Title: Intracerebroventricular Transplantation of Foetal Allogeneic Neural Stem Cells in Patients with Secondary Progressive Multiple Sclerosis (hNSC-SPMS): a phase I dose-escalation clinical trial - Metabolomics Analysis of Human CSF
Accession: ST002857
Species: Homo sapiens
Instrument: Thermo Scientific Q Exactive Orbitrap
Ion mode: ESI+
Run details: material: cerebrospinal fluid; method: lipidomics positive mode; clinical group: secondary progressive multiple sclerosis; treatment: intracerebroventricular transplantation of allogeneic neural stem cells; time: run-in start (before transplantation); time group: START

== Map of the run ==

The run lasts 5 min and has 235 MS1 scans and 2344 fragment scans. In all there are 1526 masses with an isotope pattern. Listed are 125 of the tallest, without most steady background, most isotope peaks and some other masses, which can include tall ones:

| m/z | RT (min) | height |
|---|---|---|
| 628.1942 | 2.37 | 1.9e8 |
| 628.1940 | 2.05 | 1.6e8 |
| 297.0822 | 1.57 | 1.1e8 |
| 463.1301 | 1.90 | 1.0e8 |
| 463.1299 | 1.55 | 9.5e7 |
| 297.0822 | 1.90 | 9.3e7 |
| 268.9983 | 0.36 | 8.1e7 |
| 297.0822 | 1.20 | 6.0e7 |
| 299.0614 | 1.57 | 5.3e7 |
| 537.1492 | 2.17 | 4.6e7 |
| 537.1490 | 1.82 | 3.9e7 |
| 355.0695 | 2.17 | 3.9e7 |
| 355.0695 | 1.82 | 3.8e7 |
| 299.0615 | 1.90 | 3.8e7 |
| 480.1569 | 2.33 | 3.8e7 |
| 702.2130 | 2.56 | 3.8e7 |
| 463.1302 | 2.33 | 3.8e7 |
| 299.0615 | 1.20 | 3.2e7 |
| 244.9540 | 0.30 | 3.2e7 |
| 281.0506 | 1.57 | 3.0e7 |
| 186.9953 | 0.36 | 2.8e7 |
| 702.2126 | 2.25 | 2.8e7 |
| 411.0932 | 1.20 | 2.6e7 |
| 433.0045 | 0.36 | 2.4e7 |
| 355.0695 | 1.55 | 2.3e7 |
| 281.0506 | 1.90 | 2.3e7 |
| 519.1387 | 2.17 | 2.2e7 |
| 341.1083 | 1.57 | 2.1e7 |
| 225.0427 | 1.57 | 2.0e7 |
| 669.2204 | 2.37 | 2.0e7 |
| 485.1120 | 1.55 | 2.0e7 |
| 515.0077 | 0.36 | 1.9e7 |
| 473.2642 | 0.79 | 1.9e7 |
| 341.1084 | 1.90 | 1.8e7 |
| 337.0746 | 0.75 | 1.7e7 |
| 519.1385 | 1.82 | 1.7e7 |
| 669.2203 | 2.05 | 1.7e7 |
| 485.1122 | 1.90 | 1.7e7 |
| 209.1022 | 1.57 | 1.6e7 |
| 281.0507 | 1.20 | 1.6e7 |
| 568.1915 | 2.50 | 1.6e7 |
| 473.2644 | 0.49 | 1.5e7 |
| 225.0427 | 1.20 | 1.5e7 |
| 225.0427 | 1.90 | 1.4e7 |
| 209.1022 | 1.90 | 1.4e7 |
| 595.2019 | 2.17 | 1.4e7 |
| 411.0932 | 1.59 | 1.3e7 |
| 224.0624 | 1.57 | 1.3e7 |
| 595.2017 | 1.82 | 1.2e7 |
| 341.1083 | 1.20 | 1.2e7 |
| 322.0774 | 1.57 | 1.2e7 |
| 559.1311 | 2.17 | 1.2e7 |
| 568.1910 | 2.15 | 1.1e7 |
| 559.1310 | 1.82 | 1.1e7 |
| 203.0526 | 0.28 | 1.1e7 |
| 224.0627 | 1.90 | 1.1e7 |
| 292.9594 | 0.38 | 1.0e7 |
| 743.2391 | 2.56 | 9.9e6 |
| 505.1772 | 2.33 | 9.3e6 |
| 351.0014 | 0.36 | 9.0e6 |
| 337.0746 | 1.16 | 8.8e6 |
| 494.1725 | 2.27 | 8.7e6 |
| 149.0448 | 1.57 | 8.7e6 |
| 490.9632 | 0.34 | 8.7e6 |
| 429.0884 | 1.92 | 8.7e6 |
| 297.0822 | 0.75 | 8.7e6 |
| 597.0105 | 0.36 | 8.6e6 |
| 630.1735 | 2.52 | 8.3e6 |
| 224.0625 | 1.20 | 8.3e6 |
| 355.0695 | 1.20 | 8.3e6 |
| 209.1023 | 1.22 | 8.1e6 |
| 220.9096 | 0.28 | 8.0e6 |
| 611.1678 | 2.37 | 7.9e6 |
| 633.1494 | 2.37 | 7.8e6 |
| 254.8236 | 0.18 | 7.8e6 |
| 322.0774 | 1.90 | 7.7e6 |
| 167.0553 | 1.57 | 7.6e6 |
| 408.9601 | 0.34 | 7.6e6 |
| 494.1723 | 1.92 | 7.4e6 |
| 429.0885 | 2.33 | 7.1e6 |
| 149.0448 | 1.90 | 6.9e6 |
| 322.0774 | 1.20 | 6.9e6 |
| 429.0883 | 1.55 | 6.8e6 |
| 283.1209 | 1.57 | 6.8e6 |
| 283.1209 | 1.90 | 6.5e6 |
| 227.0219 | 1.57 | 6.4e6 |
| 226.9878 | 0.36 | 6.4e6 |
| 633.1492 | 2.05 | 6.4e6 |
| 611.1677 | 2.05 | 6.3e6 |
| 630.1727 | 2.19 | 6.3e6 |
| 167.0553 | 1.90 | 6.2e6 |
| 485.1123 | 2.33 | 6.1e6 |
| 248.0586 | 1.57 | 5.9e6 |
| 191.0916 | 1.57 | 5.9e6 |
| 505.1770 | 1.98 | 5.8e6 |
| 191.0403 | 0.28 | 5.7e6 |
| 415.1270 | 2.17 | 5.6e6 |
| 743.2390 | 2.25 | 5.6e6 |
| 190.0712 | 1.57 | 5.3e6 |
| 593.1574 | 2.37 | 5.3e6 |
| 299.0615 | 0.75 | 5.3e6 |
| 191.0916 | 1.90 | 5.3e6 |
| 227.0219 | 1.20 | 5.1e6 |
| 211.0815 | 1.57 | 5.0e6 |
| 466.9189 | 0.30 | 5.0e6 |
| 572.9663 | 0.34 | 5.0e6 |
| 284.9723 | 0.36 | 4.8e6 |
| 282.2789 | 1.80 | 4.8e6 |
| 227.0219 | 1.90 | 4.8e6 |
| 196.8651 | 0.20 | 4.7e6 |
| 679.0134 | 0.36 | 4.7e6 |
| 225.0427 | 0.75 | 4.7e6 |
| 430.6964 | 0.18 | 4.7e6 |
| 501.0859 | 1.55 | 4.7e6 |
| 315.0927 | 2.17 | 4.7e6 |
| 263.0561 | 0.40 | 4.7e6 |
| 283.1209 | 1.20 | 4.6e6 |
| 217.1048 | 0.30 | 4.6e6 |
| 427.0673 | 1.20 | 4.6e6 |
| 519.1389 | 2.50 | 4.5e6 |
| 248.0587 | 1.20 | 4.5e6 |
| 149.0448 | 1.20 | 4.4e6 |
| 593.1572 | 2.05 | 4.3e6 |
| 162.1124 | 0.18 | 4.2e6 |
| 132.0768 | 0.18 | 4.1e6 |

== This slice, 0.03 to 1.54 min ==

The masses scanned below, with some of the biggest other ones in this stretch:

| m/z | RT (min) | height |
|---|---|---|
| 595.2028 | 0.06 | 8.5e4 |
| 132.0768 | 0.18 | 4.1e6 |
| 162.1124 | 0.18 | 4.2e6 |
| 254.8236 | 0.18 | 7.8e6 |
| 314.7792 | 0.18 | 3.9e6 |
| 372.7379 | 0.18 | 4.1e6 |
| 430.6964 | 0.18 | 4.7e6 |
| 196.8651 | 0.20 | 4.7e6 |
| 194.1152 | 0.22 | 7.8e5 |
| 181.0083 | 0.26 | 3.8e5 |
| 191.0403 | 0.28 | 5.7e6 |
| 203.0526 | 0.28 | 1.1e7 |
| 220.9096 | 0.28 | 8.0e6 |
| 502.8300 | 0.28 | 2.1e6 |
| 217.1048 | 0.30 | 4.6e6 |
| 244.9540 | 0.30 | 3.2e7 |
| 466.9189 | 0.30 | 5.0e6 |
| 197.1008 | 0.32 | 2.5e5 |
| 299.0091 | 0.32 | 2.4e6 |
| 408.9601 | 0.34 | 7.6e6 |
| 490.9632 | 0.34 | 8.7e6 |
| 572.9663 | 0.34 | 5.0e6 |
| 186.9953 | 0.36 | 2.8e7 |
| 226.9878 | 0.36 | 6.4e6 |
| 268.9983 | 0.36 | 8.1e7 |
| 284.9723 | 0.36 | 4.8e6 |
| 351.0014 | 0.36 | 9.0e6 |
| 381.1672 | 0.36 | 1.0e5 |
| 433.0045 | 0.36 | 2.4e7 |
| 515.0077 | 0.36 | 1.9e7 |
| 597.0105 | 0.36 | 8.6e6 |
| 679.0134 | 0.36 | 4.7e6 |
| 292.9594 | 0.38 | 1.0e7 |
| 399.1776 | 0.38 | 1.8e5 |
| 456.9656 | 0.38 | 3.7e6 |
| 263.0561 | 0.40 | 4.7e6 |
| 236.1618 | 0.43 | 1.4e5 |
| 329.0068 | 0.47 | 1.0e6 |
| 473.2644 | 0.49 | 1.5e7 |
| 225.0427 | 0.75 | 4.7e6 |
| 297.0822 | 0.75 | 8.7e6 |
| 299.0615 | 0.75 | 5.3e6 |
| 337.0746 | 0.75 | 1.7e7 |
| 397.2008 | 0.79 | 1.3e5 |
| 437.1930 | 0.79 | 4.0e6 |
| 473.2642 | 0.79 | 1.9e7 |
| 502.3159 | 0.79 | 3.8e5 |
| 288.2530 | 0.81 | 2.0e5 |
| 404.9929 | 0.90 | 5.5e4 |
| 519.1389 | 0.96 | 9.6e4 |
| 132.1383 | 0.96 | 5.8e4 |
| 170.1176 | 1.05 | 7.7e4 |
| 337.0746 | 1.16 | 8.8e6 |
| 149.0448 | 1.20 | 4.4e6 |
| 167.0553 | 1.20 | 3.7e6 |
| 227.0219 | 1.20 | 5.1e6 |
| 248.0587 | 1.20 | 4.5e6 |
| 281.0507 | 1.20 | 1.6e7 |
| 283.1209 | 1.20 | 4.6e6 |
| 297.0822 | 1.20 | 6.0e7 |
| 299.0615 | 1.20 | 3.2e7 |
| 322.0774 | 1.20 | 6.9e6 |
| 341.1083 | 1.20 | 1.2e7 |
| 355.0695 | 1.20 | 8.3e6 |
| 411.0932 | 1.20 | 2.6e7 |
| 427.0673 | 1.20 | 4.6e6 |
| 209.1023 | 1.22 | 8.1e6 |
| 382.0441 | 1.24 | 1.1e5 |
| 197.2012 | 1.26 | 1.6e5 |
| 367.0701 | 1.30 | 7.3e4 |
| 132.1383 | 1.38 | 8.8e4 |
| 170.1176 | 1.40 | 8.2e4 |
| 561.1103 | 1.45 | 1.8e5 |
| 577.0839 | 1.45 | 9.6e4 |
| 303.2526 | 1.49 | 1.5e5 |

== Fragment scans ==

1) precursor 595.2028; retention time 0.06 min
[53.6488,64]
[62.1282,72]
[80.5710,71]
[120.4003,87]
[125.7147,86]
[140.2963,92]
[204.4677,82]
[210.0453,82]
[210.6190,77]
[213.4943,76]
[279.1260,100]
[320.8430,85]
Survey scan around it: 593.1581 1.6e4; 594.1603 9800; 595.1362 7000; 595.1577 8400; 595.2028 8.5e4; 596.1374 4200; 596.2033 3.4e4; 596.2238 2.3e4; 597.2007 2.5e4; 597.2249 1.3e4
Ion formula probably C28H28N8NaO6+. Much of the strong signal is not assigned to this ion.

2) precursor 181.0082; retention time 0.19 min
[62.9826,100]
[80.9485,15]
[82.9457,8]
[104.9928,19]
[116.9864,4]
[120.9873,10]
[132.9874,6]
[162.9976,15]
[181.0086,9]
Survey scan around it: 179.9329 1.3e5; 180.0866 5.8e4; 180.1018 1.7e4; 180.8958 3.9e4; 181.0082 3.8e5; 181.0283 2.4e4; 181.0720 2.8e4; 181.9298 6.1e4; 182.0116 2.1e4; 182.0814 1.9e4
Likely inorganic or metal-containing ion.

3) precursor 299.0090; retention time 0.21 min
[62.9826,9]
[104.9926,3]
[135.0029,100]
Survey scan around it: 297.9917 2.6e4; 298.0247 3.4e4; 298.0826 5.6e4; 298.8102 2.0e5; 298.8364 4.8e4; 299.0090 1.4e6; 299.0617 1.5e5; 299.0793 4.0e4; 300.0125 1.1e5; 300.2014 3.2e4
Unassigned.

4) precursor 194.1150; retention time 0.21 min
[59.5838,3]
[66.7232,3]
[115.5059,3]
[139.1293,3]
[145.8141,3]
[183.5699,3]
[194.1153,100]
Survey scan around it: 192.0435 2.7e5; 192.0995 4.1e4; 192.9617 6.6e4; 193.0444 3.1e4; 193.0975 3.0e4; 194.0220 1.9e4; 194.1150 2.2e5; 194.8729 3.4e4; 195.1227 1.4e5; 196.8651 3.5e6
Ion formula probably C9H17NNaO2+. This scan alone may not settle the call.

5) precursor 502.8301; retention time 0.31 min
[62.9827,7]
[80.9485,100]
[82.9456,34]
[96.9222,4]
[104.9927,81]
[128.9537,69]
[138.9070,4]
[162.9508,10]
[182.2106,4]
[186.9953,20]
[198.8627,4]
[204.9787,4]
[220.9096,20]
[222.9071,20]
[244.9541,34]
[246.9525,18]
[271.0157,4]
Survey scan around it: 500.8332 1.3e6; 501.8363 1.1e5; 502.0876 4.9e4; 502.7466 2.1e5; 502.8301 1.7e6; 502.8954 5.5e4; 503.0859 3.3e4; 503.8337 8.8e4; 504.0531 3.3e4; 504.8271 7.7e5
Likely inorganic or metal-containing ion.

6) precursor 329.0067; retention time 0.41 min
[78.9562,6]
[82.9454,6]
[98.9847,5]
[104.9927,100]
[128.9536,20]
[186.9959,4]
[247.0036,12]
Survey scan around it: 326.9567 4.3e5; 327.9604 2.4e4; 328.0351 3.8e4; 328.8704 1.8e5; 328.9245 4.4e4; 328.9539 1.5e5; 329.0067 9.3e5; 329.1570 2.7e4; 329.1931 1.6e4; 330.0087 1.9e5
Ranked ion formulas (unconfirmed): C9H12N2NaO6P2+ 0.09.

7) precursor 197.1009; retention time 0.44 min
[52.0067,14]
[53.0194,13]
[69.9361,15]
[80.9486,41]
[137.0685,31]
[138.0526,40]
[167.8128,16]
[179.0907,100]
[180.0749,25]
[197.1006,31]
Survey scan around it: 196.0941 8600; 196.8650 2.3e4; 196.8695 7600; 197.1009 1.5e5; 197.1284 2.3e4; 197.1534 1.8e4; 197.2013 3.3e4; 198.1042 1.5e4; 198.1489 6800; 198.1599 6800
Likely Arginine, NC(N)=NCCCC(N)C(=O)O (C6H14N4O2, [M+Na]+).
Chance of each structure for C6H14N4O2 [M+Na]+: Arginine, NC(N)=NCCCC(N)C(=O)O: 0.75; something else: 0.25
Fragment ions: 52.0067: C2N2+•; 137.0685: C5H10N2NaO+ loss of CH4N2O; 138.0526: C5H9NNaO2+ loss of CH5N3; 179.0907: C6H12N4NaO+ loss of H2O; 180.0749: C6H11N3NaO2+ loss of NH3; 197.1006: C6H14N4NaO2+ precursor

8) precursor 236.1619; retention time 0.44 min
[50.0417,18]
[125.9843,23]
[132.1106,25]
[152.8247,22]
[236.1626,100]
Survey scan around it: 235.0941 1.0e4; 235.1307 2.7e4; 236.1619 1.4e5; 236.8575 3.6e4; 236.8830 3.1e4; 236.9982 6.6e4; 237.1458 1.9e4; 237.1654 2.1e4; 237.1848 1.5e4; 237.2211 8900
Ion formula probably C12H23NNaO2+. This ion alone may not settle the call.

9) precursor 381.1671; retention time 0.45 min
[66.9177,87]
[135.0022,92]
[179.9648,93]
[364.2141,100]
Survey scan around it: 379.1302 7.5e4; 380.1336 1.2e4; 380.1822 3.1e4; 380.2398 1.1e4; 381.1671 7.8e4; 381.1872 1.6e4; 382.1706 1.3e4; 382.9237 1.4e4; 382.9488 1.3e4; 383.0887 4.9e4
Ion formula probably C21H26NaO5+. This ion alone may not settle the call. Much of the strong signal is not assigned to this ion.

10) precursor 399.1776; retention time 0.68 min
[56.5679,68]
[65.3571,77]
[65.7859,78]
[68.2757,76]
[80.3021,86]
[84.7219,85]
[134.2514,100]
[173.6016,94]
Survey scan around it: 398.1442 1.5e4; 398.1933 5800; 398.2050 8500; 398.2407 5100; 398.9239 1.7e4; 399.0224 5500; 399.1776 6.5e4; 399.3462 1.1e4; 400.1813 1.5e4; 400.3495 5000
Ion formula probably C21H28NaO6+. This ion alone may not settle the call. Much of the strong signal is not assigned to this ion.

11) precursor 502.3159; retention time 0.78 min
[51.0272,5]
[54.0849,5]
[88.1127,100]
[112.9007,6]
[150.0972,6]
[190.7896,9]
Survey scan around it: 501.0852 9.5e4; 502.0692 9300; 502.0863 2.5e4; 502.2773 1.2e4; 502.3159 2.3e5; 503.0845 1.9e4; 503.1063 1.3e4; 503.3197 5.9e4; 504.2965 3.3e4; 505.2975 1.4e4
Ranked ion formulas (unconfirmed): C29H44NO6+ 0.28; C22H49NO9P+ 0.09.

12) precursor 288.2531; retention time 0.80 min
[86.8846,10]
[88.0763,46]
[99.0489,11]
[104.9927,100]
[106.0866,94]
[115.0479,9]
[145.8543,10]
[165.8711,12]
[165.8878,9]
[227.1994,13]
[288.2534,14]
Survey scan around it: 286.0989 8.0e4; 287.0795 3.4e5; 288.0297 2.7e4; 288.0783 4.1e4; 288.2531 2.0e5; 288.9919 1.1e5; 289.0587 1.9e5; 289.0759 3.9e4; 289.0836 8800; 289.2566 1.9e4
Tentatively Lauryl diethanolamide, CCCCCCCCCCCC(=O)N(CCO)CCO or a related isomer (C16H33NO3, [M+H]+).
Fragment ions: 88.0763: C4H10NO+; 106.0866: C4H12NO2+; 288.2534: C16H34NO3+ precursor

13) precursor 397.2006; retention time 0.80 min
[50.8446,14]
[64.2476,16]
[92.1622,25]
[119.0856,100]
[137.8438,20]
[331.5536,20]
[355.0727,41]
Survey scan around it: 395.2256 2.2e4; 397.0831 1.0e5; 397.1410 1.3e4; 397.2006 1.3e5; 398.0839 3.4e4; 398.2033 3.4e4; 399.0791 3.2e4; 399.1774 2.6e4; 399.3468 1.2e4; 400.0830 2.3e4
Ion formula probably C24H29O5+. Much of the strong signal is not assigned to this ion.

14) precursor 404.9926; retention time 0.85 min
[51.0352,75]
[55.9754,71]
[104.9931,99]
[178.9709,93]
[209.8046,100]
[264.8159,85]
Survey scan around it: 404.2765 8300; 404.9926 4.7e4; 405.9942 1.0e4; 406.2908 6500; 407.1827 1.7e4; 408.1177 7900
Likely inorganic or metal-containing ion.

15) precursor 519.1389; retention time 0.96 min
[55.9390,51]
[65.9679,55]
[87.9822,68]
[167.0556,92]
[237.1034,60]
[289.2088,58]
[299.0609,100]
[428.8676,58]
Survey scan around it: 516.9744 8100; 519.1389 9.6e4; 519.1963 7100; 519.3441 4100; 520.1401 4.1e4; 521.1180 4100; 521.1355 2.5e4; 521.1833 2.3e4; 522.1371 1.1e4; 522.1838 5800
Likely siloxane background ion. This scan alone may not settle the call.

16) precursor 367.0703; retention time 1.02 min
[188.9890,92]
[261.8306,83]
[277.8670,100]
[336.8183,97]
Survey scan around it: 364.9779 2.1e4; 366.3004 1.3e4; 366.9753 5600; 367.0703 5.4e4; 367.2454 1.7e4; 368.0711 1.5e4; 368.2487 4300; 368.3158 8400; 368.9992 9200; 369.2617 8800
Likely inorganic or metal-containing ion.

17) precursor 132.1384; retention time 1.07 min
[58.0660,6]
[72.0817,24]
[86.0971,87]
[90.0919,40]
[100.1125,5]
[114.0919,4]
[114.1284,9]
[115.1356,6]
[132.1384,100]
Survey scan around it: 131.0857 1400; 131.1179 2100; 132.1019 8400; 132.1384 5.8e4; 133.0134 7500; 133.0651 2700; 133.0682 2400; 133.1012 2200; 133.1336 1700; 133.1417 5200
C7H18NO+; most likely C7H17NO as [M+H]+. No structure assigned. Class: Organonitrogen compounds.
Chance of each structure for C7H17NO [M+H]+: N-methyl-N-propylpropan-1-amine oxide, CCC[N+](C)([O-])CCC (in silico): 0.13; something else: 0.87
Fragment ions: 58.0660: C3H8N+ loss of C4H10O; 72.0817: C4H10N+ loss of C3H8O; 86.0971: C5H12N+ loss of C2H6O; 90.0919: C4H12NO+ loss of C3H6; 100.1125: C6H14N+ loss of CH4O; 114.1284: C7H16N+ loss of H2O; 132.1384: C7H18NO+ precursor

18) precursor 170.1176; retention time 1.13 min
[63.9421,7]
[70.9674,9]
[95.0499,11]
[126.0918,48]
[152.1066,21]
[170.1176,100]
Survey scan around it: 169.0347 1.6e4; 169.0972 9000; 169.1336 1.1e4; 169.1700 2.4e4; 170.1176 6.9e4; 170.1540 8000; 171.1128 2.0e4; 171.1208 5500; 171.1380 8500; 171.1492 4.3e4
The ion is C9H16NO2+.
Fragment ions: 95.0499: C6H7O+ loss of C3H9NO; 126.0918: C7H12NO+ loss of C2H4O; 152.1066: C9H14NO+ loss of H2O; 170.1176: C9H16NO2+ precursor

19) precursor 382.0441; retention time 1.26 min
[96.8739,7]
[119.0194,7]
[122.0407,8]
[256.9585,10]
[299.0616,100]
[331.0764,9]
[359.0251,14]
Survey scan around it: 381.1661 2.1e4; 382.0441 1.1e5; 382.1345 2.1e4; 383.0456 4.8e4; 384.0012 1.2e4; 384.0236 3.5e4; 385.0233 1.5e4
Likely siloxane background ion. This scan alone may not settle the call.

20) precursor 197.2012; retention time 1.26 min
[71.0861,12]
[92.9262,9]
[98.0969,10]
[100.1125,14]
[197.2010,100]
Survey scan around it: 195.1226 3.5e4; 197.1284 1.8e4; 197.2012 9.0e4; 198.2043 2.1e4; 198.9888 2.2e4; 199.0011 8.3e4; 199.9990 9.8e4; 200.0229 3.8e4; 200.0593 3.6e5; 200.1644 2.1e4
The ion is C12H25N2+.
Fragment ions: 71.0861: C5H11+; 98.0969: C6H12N+ loss of C6H13N; 100.1125: C6H14N+ loss of C6H11N; 197.2010: C12H25N2+ precursor

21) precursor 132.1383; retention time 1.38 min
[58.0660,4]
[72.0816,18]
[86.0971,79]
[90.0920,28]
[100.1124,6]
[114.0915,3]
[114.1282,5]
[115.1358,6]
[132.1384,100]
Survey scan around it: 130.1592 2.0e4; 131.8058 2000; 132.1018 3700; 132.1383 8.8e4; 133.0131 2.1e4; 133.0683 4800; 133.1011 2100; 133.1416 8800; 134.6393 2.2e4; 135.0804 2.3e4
The ion is C7H18NO+.
Fragment ions: 58.0660: C3H8N+ loss of C4H10O; 72.0816: C4H10N+ loss of C3H8O; 86.0971: C5H12N+ loss of C2H6O; 90.0920: C4H12NO+ loss of C3H6; 100.1124: C6H14N+ loss of CH4O; 114.1282: C7H16N+ loss of H2O; 132.1384: C7H18NO+ precursor

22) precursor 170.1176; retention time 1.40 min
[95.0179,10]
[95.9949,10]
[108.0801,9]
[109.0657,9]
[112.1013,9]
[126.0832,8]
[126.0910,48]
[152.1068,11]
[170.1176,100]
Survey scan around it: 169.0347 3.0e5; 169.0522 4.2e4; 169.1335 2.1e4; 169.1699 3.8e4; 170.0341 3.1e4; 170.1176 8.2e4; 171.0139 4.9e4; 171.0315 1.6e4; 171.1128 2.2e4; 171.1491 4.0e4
The ion is C9H16NO2+.
Chance of each structure for C9H15NO2 [M+H]+: CC1OCC2(CN3CCC2C3)O1: 0.09; CC1OC(C)(C)C2CCC(=O)N12: 0.04; something else: 0.87
Fragment ions: 109.0657: C7H9O+ loss of C2H7NO; 126.0910: C7H12NO+ loss of C2H4O; 152.1068: C9H14NO+ loss of H2O; 170.1176: C9H16NO2+ precursor

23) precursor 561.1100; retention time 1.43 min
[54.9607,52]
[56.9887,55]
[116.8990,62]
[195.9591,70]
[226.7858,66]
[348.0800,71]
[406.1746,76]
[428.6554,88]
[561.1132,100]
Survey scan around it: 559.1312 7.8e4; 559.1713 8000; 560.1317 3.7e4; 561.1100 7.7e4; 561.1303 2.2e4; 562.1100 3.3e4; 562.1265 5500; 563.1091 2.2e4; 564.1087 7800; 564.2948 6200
Likely inorganic or metal-containing ion.

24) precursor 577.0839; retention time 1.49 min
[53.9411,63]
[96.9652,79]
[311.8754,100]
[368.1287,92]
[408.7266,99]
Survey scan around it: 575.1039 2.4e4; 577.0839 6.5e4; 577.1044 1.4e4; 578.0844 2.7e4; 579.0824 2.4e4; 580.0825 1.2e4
Likely inorganic or metal-containing ion.

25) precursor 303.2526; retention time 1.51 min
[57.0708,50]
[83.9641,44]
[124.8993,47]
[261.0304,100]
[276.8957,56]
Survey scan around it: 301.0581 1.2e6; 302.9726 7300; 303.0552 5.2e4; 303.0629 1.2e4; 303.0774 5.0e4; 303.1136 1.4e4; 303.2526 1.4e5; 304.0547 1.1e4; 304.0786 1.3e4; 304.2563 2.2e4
Ion formula probably C17H35O4+. Much of the strong signal is not assigned to this ion.

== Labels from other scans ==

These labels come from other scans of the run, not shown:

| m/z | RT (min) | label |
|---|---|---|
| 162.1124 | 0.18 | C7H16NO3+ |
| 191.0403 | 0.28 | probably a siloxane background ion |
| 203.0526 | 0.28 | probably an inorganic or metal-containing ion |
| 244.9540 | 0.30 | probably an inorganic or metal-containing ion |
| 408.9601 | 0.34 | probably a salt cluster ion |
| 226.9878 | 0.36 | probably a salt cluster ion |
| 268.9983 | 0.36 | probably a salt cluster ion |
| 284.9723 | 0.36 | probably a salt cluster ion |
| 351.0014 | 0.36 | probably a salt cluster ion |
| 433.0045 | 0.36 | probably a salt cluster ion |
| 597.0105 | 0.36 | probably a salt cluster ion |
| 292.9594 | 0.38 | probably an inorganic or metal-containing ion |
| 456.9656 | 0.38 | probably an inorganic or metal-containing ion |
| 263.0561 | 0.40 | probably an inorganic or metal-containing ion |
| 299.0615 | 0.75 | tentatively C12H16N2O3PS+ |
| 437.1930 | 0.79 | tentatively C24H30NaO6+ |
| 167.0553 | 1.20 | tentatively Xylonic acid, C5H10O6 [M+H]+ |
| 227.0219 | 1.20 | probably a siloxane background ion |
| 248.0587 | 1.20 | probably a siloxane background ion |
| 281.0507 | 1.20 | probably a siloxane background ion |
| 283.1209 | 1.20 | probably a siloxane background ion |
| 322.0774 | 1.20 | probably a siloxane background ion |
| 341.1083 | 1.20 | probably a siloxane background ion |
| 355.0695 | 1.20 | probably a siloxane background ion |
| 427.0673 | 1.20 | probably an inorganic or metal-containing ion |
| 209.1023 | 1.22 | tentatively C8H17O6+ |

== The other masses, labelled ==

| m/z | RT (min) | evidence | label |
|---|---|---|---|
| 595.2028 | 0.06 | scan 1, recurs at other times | tentatively C28H28N8NaO6+ (the spectrum may be mixed) (perhaps background, or a peak's tail) |
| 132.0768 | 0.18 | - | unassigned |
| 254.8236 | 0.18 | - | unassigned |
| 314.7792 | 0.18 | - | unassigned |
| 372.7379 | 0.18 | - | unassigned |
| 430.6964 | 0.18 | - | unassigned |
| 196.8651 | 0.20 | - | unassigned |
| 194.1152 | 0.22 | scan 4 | tentatively C9H17NNaO2+ |
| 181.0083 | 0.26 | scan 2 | probably an inorganic or metal-containing ion |
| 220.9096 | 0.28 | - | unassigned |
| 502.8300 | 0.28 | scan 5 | probably an inorganic or metal-containing ion |
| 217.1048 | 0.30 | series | likely a PEG-type polymer or detergent, one of a series 44.026 Da apart in neutral mass |
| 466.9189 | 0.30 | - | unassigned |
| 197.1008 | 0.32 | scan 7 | likely Arginine, C6H14N4O2 [M+Na]+ |
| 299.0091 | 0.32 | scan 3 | unassigned |
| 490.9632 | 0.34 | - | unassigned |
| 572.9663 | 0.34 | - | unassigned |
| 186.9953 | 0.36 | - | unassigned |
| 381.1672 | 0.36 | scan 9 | tentatively C21H26NaO5+ (the spectrum may be mixed) |
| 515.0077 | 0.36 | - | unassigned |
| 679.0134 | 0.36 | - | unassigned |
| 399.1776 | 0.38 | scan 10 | tentatively C21H28NaO6+ (the spectrum may be mixed) |
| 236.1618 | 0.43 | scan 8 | tentatively C12H23NNaO2+ |
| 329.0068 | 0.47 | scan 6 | unassigned |
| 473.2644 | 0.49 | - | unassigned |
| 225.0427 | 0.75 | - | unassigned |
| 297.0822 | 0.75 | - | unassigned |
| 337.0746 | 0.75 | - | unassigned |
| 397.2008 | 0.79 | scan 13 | tentatively C24H29O5+ (the spectrum may be mixed) |
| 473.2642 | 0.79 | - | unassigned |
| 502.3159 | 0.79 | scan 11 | unassigned |
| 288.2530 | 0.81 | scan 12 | tentatively Lauryl diethanolamide or an isomer, C16H33NO3 [M+H]+, usually a lab contaminant |
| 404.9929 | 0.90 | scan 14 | probably an inorganic or metal-containing ion |
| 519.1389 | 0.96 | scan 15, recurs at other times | probably a siloxane background ion (perhaps background, or a peak's tail) |
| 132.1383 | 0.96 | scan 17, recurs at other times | probably C7H17NO [M+H]+ (perhaps background, or a peak's tail) |
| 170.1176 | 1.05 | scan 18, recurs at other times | C9H16NO2+ (perhaps background, or a peak's tail) |
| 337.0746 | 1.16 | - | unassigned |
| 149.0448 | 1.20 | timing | probably [M+H-H2O]+ of the molecule that gives 167.0553 (tentatively Xylonic acid) |
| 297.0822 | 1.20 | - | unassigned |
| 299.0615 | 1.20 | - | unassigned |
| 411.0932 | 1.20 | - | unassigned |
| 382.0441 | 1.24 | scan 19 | probably a siloxane background ion |
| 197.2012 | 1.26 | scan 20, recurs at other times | C12H25N2+ (perhaps background, or a peak's tail) |
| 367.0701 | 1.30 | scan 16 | probably an inorganic or metal-containing ion |
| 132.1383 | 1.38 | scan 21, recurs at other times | C7H18NO+ (perhaps background, or a peak's tail) |
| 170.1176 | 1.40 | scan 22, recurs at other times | C9H16NO2+ (perhaps background, or a peak's tail) |
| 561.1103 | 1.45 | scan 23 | probably an inorganic or metal-containing ion |
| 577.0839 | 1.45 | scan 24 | probably an inorganic or metal-containing ion |
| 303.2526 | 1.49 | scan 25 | tentatively C17H35O4+ (the spectrum may be mixed) |

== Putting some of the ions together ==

- At 1.20 min, 2 masses probably come from one molecule, tentatively Xylonic acid (C5H10O6): 167.0553 [M+H]+ and 149.0448 [M+H-H2O]+.